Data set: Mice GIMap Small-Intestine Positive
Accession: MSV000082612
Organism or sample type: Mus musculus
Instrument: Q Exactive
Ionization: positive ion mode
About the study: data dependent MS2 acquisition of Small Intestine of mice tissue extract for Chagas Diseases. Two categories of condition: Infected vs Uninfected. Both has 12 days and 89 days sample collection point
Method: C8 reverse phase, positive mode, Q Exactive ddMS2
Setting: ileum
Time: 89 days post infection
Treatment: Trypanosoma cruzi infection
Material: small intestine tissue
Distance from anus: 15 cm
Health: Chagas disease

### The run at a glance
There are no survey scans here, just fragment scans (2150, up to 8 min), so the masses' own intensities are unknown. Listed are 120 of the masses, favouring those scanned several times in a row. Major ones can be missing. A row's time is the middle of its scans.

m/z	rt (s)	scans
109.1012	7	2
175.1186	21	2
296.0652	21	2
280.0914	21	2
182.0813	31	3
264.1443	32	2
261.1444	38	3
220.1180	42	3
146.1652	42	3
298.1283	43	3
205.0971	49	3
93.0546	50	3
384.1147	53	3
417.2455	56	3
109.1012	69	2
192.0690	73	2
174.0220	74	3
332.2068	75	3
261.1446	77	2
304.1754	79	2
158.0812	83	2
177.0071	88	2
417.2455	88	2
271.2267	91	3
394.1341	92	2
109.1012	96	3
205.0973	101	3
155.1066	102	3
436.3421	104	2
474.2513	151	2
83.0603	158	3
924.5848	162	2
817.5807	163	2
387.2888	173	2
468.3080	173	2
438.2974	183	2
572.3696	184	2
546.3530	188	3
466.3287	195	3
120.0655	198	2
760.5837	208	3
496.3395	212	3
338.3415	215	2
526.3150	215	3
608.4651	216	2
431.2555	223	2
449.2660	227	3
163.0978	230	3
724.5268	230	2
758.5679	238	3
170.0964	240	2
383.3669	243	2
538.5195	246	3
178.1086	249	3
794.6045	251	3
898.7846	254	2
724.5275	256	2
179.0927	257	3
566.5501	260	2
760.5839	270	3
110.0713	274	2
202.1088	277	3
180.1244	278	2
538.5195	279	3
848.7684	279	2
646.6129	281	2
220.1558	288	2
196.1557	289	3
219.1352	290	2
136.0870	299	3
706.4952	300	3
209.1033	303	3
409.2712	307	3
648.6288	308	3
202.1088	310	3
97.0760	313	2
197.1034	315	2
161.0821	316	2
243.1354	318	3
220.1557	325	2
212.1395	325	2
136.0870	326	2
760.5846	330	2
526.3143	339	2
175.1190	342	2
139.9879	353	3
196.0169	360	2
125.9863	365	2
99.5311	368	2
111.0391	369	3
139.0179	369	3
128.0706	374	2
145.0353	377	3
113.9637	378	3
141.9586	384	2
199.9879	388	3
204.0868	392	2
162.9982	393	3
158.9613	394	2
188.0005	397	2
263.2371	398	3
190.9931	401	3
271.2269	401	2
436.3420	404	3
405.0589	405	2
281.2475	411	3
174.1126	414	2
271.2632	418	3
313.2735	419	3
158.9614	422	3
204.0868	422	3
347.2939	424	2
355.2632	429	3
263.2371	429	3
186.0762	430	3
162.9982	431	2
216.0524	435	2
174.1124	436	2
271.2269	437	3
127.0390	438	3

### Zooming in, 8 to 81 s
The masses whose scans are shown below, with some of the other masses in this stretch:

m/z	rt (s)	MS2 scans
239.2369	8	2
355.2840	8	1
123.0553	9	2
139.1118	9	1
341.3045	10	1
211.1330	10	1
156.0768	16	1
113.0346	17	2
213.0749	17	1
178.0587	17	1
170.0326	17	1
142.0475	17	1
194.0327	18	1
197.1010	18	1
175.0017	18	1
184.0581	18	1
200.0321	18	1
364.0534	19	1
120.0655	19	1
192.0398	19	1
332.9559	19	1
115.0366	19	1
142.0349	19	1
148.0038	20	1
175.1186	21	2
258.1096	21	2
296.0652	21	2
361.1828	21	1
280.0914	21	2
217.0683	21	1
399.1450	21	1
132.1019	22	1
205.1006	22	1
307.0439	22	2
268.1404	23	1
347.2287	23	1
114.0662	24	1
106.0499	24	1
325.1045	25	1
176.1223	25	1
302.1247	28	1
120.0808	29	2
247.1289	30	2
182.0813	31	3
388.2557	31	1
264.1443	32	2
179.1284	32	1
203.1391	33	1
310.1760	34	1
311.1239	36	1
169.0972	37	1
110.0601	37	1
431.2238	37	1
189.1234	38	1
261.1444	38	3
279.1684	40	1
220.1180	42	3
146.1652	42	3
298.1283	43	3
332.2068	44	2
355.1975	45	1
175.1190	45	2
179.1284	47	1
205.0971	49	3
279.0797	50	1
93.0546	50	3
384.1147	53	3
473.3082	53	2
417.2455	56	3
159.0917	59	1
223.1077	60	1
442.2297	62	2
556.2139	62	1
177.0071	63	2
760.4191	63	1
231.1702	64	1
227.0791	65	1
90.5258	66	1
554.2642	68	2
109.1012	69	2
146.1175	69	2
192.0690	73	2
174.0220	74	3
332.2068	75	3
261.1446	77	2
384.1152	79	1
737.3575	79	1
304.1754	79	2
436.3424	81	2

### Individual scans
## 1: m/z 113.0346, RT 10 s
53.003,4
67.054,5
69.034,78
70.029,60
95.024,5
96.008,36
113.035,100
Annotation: Ion formula C4H5N2O2+; adduct and structure open. Likely class: Diazines.
Peaks: m/z 113.035 precursor | m/z 96.008 C4H2NO2+ loss of NH3 | m/z 95.024 C4H3N2O+ loss of H2O | m/z 70.029 C3H4NO+ loss of HNCO | m/z 53.003 C3HO+ loss of CH4N2O

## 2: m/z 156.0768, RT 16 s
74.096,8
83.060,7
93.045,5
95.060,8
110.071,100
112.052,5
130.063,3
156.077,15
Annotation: Neutral formula C6H9N3O2 ([M+H]+); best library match histidine, SMILES NC(Cc1cnc[nH]1)C(=O)O. Compound class: Organic acids and derivatives > Carboxylic acids and derivatives.
Peaks: m/z 156.077 precursor | m/z 110.071 C5H8N3+ histidine immonium | m/z 95.060 C5H7N2+ loss of CH3NO2 | m/z 93.045 C5H5N2+ loss of CH5NO2 | m/z 83.060 C4H7N2+ loss of C2H3NO2

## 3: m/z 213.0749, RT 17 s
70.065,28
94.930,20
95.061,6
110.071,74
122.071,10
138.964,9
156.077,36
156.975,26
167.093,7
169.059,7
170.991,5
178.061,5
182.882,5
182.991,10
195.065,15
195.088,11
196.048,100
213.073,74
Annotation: Tentatively Arginine, NC(N)=NCCCC(N)C(=O)O or a related isomer (C6H14N4O2, [M+K]+). Likely class: Carboxylic acids and derivatives. This scan alone may not settle the call.
Chance of each structure for C6H14N4O2 [M+K]+: Arginine, NC(N)=NCCCC(N)C(=O)O 30% | not listed 70%
Peaks: m/z 213.073 precursor | m/z 196.048 C6H11KN3O2+ loss of NH3 | m/z 195.065 C6H12KN4O+ loss of H2O | m/z 156.077 C6H10N3O2+ | m/z 122.071 C6H8N3+ | m/z 110.071 C5H8N3+ | m/z 95.061 C5H7N2+ | m/z 70.065 C4H8N+ loss of C2H6KN3O2

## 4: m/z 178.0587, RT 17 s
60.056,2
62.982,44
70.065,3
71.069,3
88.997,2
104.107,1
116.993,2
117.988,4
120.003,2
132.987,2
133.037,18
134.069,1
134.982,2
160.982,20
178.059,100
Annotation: Appears at about the same time as scan 2, and together they fit one molecule, C6H9N3O2, as [M+H]+ there and [M+Na]+ here. So this ion is probably C6H9N3NaO2+.

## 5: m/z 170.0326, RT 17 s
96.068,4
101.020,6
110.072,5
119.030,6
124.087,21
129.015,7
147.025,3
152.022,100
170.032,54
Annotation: [M+K]+ of C4H9N3O2, probably Creatine, CN(CC(=O)O)C(=N)N. Likely class: Carboxylic acids and derivatives. This ion alone may not settle the call.
Peaks: m/z 170.032 precursor | m/z 152.022 C4H7KN3O+ loss of H2O

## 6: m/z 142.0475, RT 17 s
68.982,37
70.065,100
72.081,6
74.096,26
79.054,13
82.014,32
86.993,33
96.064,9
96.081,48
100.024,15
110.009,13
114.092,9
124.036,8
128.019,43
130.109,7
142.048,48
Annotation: Best ion formula, uncertain: C4H9NNaO3+.

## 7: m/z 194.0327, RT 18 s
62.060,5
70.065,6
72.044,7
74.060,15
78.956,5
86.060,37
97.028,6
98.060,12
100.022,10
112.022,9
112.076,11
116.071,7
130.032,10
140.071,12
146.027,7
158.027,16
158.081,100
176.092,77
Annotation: Elutes with scan 2, and together they fit one molecule, C6H9N3O2, as [M+H]+ there and [M+K]+ here. That would make the ion C6H9KN3O2+.

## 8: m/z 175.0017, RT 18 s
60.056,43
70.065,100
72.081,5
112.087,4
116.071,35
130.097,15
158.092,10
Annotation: Best ion formula, uncertain: C5H4KN4O+. This ion alone may not settle the call. Much of the strong signal is not assigned to this ion.

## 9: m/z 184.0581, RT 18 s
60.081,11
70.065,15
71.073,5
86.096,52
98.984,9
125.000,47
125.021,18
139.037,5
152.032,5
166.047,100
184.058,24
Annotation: Best ion formula, uncertain: C6H11NNaO4+.
Chance of each structure for C6H11NO4 [M+Na]+: Glutamic acid gamma methyl ester, COC(=O)CCC(N)C(=O)O 34% | not listed 66%
Peaks: m/z 184.058 precursor | m/z 166.047 C6H9NNaO3+ loss of H2O | m/z 152.032 C5H7NNaO3+ loss of CH4O | m/z 139.037 C5H8NaO3+ loss of CH3NO | m/z 125.021 C4H6NaO3+ loss of C2H5NO | m/z 70.065 C4H8N+ loss of C2H3NaO4 | m/z 60.081 C3H10N+ loss of C3HNaO4

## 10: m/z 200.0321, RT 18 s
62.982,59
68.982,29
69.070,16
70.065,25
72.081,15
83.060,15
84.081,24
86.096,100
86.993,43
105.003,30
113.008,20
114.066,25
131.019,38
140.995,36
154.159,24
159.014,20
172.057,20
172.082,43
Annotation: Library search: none. No formula scored well. Fragments with one fitting formula: 83.060 C4H7N2+.

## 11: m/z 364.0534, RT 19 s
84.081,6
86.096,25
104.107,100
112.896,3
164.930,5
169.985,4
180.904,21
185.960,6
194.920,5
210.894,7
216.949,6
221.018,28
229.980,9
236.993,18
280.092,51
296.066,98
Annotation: Best ion formula, uncertain: C9H21KNNaO8P+. This ion alone may not settle the call.
Peaks: m/z 296.066 C8H20KNO6P+ loss of CHNaO2 | m/z 280.092 C8H20NNaO6P+ loss of CHKO2 | m/z 236.993 C5H11KO6P+ loss of C4H10NNaO2 | m/z 104.107 C5H14NO+ | m/z 86.096 C5H12N+ | m/z 84.081 C5H10N+

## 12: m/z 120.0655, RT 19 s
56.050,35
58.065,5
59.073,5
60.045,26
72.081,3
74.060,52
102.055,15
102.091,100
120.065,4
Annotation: [M+H]+ of C4H9NO3, probably threonine, CC(O)C(N)C(=O)O. Likely class: Carboxylic acids and derivatives.
Chance of each structure for C4H9NO3 [M+H]+: threonine, CC(O)C(N)C(=O)O 81% | not listed 19%
Peaks: m/z 120.065 precursor | m/z 102.055 C4H8NO2+ loss of H2O | m/z 74.060 C3H8NO+ loss of CH2O2 | m/z 60.045 C2H6NO+ loss of C2H4O2 | m/z 58.065 C3H8N+ loss of CH2O3 | m/z 56.050 C3H6N+ loss of CH2O2 + H2O

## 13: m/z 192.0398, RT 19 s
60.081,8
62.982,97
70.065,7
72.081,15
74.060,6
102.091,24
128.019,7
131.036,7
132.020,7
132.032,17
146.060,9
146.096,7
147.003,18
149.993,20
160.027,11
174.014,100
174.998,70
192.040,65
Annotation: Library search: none. No formula scored well. Precursor loses C3H6 to 149.993.

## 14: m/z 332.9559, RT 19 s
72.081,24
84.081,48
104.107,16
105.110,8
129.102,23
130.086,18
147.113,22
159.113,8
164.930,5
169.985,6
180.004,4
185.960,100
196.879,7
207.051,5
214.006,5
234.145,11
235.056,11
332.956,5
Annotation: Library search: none. No formula scored well. Fragments with one fitting formula: 130.086 C6H12NO2+, 129.102 C6H13N2O+, 104.107 C5H14NO+, 84.081 C5H10N+, 72.081 C4H10N+. Often a marker: 104.107 (choline), 84.081 (lysine or pipecolate immonium); isomers are possible.

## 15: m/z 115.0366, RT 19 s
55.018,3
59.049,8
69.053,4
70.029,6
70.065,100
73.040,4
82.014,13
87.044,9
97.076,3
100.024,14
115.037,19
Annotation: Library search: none. No formula scored well. Fragments with one fitting formula: 70.029 C3H4NO+, 59.049 C3H7O+.

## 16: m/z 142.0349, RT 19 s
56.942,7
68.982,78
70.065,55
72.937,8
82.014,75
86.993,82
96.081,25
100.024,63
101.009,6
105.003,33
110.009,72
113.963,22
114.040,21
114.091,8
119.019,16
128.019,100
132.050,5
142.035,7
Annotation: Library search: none. No formula scored well. Precursor loses CO to 114.040, CH4O to 110.009, C2H2O to 100.024, C2H4O2 to 82.014.

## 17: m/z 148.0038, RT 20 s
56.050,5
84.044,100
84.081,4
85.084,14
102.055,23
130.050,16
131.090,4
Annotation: Ion formula C2H7NNaO3S+; adduct and structure open. This ion alone may not settle the call. Much of the strong signal is not assigned to this ion.

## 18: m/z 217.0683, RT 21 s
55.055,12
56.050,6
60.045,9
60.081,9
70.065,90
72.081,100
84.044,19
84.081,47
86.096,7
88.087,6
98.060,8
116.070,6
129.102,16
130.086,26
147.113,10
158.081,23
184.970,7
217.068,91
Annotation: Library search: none. No formula scored well. Fragments with one fitting formula: 98.060 C5H8NO+, 84.044 C4H6NO+, 70.065 C4H8N+, 60.045 C2H6NO+, 56.050 C3H6N+, 55.055 C4H7+. Often a marker: 84.044 (glutamate or glutamine fragment), 70.065 (proline immonium); isomers are possible.

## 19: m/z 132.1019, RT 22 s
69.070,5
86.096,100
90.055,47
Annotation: Tentatively Leucine, CC(C)CC(N)C(=O)O or a related isomer (C6H13NO2, [M+H]+). Likely class: Carboxylic acids and derivatives.
Peaks: m/z 90.055 C3H8NO2+ loss of C3H6 | m/z 86.096 C5H12N+ loss of CH2O2 | m/z 69.070 C5H9+ loss of CH5NO2

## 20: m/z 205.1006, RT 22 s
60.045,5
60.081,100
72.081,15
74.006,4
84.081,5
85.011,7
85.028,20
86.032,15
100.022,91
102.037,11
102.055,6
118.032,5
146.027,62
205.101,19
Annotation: Best ion formula, uncertain: C8H17N2O2S+. Likely class: Carboxylic acids and derivatives.
Chance of each structure for C8H17N2O2S [M]+: C[N+](C)(C)CC1NC(C(=O)O)CS1 (in silico) 17% | not listed 83%
Peaks: m/z 205.101 precursor | m/z 146.027 C5H8NO2S+ loss of C3H9N | m/z 118.032 C4H8NOS+ loss of C4H9NO | m/z 102.055 C4H8NO2+ loss of C4H9NS | m/z 102.037 C4H8NS+ loss of C4H9NO2 | m/z 100.022 C4H6NS+ loss of C4H11NO2 | m/z 85.028 C4H5O2+ loss of C4H12N2S | m/z 85.011 C4H5S+ loss of C4H12N2O2 | m/z 84.081 C5H10N+ loss of C3H7NO2S | m/z 72.081 C4H10N+ loss of C4H7NO2S | m/z 60.081 C3H10N+ loss of C5H7NO2S | m/z 60.045 C2H6NO+ loss of C6H11NOS

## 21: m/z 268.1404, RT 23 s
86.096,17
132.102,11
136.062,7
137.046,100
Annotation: Likely formula C11H17N5O3 ([M+H]+, ion C11H18N5O3+). Likely class: Carboxylic acids and derivatives.
Peaks: m/z 137.046 C5H5N4O+ loss of C6H13NO2 | m/z 136.062 C5H6N5+ loss of C6H12O3 | m/z 132.102 C6H14NO2+ loss of C5H4N4O | m/z 86.096 C5H12N+ loss of C6H6N4O3

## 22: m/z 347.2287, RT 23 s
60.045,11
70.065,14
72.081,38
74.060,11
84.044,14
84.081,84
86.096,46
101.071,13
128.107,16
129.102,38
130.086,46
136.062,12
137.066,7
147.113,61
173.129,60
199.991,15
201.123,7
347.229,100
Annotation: Likely formula C15H30N4O5 ([M+H]+, ion C15H31N4O5+). Likely class: Polypeptides.
Chance of each structure for C15H30N4O5 [M+H]+: isoleucylseryllysine, CCC(C)C(N)C(=O)NC(CO)C(=O)NC(CCCCN)C(=O)O 13% | Leu-Ser-Lys, CC(C)CC(N)C(=O)NC(CO)C(=O)NC(CCCCN)C(=O)O 9% | serylisoleucyllysine, CCC(C)C(NC(=O)C(N)CO)C(=O)NC(CCCCN)C(=O)O 6% | serylleucyllysine, CC(C)CC(NC(=O)C(N)CO)C(=O)NC(CCCCN)C(=O)O 5% | not listed 67%
Peaks: m/z 347.229 precursor | m/z 201.123 C9H17N2O3+ loss of C6H14N2O2 | m/z 173.129 C8H17N2O2+ loss of C7H14N2O3 | m/z 147.113 C6H15N2O2+ | m/z 130.086 C6H12NO2+ | m/z 129.102 C6H13N2O+ | m/z 128.107 C7H14NO+ | m/z 101.071 C4H9N2O+ | m/z 86.096 C5H12N+ | m/z 84.081 C5H10N+ | m/z 84.044 C4H6NO+ | m/z 74.060 C3H8NO+ | m/z 72.081 C4H10N+ | m/z 70.065 C4H8N+ | m/z 60.045 C2H6NO+

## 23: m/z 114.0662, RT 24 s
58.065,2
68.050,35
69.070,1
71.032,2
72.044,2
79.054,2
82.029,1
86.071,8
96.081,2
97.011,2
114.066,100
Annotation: Ion formula C4H8N3O+; adduct and structure open.

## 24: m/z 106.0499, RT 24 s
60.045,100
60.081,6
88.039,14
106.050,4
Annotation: [M+H]+ of C3H7NO3, probably SERINE, NC(CO)C(=O)O. Likely class: Carboxylic acids and derivatives.
Chance of each structure for C3H7NO3 [M+H]+: SERINE, NC(CO)C(=O)O 81% | not listed 19%
Peaks: m/z 106.050 precursor | m/z 88.039 C3H6NO2+ loss of H2O | m/z 60.045 C2H6NO+ loss of CH2O2

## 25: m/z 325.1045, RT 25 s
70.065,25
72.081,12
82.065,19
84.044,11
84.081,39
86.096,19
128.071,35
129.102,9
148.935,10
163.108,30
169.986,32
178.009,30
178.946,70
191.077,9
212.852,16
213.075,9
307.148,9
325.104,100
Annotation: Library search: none. No formula scored well. Fragments with one fitting formula: 129.102 C6H13N2O+, 128.071 C6H10NO2+, 86.096 C5H12N+, 84.081 C5H10N+, 84.044 C4H6NO+, 82.065 C5H8N+, 72.081 C4H10N+, 70.065 C4H8N+. Often a marker: 86.096 (leucine or isoleucine immonium), 84.081 (lysine or pipecolate immonium), 84.044 (glutamate or glutamine fragment); isomers are possible.

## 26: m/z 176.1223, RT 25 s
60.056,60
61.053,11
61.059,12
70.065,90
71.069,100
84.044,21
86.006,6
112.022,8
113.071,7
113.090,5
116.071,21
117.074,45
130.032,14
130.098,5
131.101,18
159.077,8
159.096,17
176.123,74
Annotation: Ion formula C6H15N4O2+; adduct and structure open. The selected precursor is its M+1 isotope peak.

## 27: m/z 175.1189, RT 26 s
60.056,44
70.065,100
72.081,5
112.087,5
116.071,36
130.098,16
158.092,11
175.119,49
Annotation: Appears at about the same time as scan 3, and the two masses fit one molecule, C6H14N4O2, as [M+K]+ there and [M+H]+ here. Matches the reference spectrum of Arginine. Formula C6H14N4O2, ion [M+H]+, structure NC(N)=NCCCC(N)C(=O)O. (Carboxylic acids and derivatives).
Peaks: m/z 175.119 precursor | m/z 158.092 C6H12N3O2+ loss of NH3 | m/z 130.098 C5H12N3O+ loss of CH3NO | m/z 116.071 C5H10NO2+ loss of CH5N3 | m/z 112.087 C5H10N3+ loss of CH5NO2 | m/z 72.081 C4H10N+ loss of C2H5N3O2 | m/z 70.065 C4H8N+ loss of C2H7N3O2

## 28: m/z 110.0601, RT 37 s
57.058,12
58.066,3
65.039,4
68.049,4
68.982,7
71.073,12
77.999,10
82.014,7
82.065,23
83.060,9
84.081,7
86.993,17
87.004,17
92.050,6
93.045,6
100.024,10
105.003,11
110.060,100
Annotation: Likely formula C6H7NO ([M+H]+, ion C6H8NO+).

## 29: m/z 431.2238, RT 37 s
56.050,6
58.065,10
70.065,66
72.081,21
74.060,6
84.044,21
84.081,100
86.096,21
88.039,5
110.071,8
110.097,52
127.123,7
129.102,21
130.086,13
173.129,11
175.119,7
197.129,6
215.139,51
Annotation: Best ion formula, uncertain: C17H31N6O7+. This ion alone may not settle the call.
Peaks: m/z 215.139 C10H19N2O3+ | m/z 197.129 C10H17N2O2+ | m/z 175.119 C6H15N4O2+ | m/z 173.129 C8H17N2O2+ | m/z 130.086 C6H12NO2+ | m/z 129.102 C6H13N2O+ | m/z 127.123 C7H15N2+ | m/z 110.097 C7H12N+ | m/z 110.071 C5H8N3+ | m/z 88.039 C3H6NO2+ | m/z 86.096 C5H12N+ | m/z 84.081 C5H10N+ | m/z 84.044 C4H6NO+ | m/z 74.060 C3H8NO+ | m/z 72.081 C4H10N+ | m/z 70.065 C4H8N+ | m/z 58.065 C3H8N+ | m/z 56.050 C3H6N+

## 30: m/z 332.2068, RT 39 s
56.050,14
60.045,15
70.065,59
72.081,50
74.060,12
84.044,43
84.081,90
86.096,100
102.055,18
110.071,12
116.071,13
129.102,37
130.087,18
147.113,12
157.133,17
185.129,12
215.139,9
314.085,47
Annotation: Likely formula C16H29NO6 ([M+H]+, ion C16H30NO6+).
Chance of each structure for C16H29NO6 [M+H]+: 3-hydroxyundecanoyl glutamic acid, CCCCCCCCC(O)CC(=O)NC(CCC(=O)O)C(=O)O (in silico) 16% | not listed 84%
Peaks: m/z 130.087 C6H12NO2+ | m/z 116.071 C5H10NO2+ | m/z 102.055 C4H8NO2+ | m/z 86.096 C5H12N+ | m/z 84.081 C5H10N+ | m/z 84.044 C4H6NO+ | m/z 74.060 C3H8NO+ | m/z 72.081 C4H10N+ | m/z 70.065 C4H8N+ | m/z 60.045 C2H6NO+ | m/z 56.050 C3H6N+

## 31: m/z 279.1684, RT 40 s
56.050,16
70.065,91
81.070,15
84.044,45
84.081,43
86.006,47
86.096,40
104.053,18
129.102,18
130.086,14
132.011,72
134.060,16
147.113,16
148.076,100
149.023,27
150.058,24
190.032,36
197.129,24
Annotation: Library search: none. No formula scored well. Fragments with one fitting formula: 147.113 C6H15N2O2+, 130.086 C6H12NO2+, 129.102 C6H13N2O+, 86.096 C5H12N+, 84.081 C5H10N+, 84.044 C4H6NO+, 81.070 C6H9+, 70.065 C4H8N+, 56.050 C3H6N+. Often a marker: 86.096 (leucine or isoleucine immonium), 84.081 (lysine or pipecolate immonium), 84.044 (glutamate or glutamine fragment); isomers are possible.

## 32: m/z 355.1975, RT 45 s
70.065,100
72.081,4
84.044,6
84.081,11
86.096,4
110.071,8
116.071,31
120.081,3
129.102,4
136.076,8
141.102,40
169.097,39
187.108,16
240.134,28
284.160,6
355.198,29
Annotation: [M+H]+ of C16H26N4O5; probably CC(N)C(=O)N1CCCC1C(=O)NC(C)C(=O)N1CCCC1C(=O)O or a near isomer. Likely class: Polypeptides.
Peaks: m/z 355.198 precursor | m/z 284.160 C13H22N3O4+ loss of C3H5NO | m/z 240.134 C11H18N3O3+ loss of C5H9NO2 | m/z 187.108 C8H15N2O3+ loss of C8H12N2O2 | m/z 169.097 C8H13N2O2+ loss of C8H14N2O3 | m/z 141.102 C7H13N2O+ | m/z 136.076 C8H10NO+ | m/z 129.102 C6H13N2O+ | m/z 116.071 C5H10NO2+ | m/z 110.071 C5H8N3+ | m/z 86.096 C5H12N+ | m/z 84.081 C5H10N+ | m/z 84.044 C4H6NO+ | m/z 72.081 C4H10N+ | m/z 70.065 C4H8N+

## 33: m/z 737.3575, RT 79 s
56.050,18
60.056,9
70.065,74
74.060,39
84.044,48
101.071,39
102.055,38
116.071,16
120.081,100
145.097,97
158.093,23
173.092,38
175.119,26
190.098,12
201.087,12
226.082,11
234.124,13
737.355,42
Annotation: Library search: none. No formula scored well. Fragments with one fitting formula: 173.092 C7H13N2O3+, 158.093 C6H12N3O2+, 145.097 C6H13N2O2+, 120.081 C8H10N+, 116.071 C5H10NO2+, 102.055 C4H8NO2+, 101.071 C4H9N2O+, 84.044 C4H6NO+, 74.060 C3H8NO+, 70.065 C4H8N+, 56.050 C3H6N+. Often a marker: 120.081 (phenylalanine immonium), 84.044 (glutamate or glutamine fragment), 70.065 (proline immonium); isomers are possible.

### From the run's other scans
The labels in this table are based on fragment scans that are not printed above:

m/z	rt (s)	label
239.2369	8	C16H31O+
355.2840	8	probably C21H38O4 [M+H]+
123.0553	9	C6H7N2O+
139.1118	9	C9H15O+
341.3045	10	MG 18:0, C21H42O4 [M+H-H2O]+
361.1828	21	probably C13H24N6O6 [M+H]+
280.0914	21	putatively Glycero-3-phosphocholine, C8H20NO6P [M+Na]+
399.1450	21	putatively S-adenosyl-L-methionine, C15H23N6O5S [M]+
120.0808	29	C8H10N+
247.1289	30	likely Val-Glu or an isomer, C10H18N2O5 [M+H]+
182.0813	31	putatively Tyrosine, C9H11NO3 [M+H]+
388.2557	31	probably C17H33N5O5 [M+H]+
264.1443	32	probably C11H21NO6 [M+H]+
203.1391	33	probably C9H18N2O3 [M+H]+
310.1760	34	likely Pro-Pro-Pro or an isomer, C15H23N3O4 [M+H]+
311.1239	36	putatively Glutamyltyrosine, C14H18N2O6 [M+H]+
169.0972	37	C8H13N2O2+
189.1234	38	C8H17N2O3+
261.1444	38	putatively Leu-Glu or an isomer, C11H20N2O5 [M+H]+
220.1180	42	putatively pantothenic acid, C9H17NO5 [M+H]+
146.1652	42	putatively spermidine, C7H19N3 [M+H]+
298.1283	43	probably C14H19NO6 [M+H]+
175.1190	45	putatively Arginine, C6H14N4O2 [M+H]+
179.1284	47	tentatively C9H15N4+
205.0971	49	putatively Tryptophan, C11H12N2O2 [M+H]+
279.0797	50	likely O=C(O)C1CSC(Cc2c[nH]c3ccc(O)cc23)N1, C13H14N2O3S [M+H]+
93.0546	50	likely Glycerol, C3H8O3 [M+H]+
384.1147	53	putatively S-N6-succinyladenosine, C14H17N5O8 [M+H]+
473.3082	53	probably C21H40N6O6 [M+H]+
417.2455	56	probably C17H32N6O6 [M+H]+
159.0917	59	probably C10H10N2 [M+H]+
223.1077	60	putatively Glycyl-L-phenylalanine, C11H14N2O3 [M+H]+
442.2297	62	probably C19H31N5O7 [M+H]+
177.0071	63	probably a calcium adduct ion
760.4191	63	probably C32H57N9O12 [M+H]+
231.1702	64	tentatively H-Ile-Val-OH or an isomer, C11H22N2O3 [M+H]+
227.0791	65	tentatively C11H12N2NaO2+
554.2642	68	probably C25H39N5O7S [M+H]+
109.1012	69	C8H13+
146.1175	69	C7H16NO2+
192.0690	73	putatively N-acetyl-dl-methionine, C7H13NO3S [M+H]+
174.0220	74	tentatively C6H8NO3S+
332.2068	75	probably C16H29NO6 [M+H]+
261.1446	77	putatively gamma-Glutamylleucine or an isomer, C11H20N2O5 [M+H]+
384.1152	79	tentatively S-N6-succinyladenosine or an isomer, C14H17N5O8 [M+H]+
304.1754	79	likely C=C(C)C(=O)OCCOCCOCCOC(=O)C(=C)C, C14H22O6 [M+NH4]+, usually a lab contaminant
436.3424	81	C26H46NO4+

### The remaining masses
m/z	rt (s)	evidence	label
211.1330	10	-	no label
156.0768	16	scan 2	putatively histidine, C6H9N3O2 [M+H]+
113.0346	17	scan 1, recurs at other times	C4H5N2O2+ (perhaps background, or a peak's tail)
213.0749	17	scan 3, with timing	probably [M+K]+ of the molecule that gives 175.1186 (putatively Arginine)
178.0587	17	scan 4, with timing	probably [M+Na]+ of the molecule that gives 156.0768 (putatively histidine)
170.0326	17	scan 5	likely Creatine, C4H9N3O2 [M+K]+
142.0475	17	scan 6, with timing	probably [M+Na]+ of the molecule that gives 120.0655 (likely threonine)
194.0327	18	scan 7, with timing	probably [M+K]+ of the molecule that gives 156.0768 (putatively histidine)
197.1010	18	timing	probably [M+Na]+ of the molecule that gives 175.1186 (putatively Arginine)
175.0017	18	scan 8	tentatively C5H4KN4O+ (the spectrum may be mixed)
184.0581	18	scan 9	tentatively C6H11NNaO4+
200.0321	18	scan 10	no label
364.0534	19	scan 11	tentatively C9H21KNNaO8P+
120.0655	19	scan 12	likely threonine, C4H9NO3 [M+H]+
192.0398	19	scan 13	no label
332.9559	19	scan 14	no label
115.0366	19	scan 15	no label
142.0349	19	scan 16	no label
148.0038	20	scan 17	probably C2H7NNaO3S+ (the spectrum may be mixed)
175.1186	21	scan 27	putatively Arginine, C6H14N4O2 [M+H]+
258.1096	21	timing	probably [M+H]+ of the molecule that gives 280.0914 (putatively Glycero-3-phosphocholine)
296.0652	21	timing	probably [M+K]+ of the molecule that gives 280.0914 (putatively Glycero-3-phosphocholine)
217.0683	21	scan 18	no label
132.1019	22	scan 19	tentatively Leucine or an isomer, C6H13NO2 [M+H]+
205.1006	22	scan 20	tentatively C8H17N2O2S+
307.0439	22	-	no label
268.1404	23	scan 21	probably C11H17N5O3 [M+H]+
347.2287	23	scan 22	probably C15H30N4O5 [M+H]+
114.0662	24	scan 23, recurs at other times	probably C4H8N3O+ (perhaps background, or a peak's tail)
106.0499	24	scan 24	likely SERINE, C3H7NO3 [M+H]+
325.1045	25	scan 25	no label
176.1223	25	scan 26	perhaps an isotope peak of C6H15N4O2+
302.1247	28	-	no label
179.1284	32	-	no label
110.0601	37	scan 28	probably C6H7NO [M+H]+
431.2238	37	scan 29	tentatively C17H31N6O7+
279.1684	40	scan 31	no label
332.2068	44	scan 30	probably C16H29NO6 [M+H]+
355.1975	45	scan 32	likely CC(N)C(=O)N1CCCC1C(=O)NC(C)C(=O)N1CCCC1C(=O)O or an isomer, C16H26N4O5 [M+H]+
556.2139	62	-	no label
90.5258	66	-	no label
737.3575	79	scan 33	no label

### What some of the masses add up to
- At 16 s, 3 masses probably come from one molecule, putatively histidine (C6H9N3O2): 156.0768 [M+H]+, 178.0587 [M+Na]+ and 194.0327 [M+K]+.
- At 19 s, 2 masses probably come from one molecule, likely threonine (C4H9NO3): 120.0655 [M+H]+ and 142.0475 [M+Na]+.
- At 21 s, 3 masses probably come from one molecule, putatively Arginine (C6H14N4O2): 175.1186 [M+H]+, 197.1010 [M+Na]+ and 213.0749 [M+K]+.
- At 21 s, 3 masses probably come from one molecule, putatively Glycero-3-phosphocholine (C8H20NO6P): 280.0914 [M+Na]+, 258.1096 [M+H]+ and 296.0652 [M+K]+.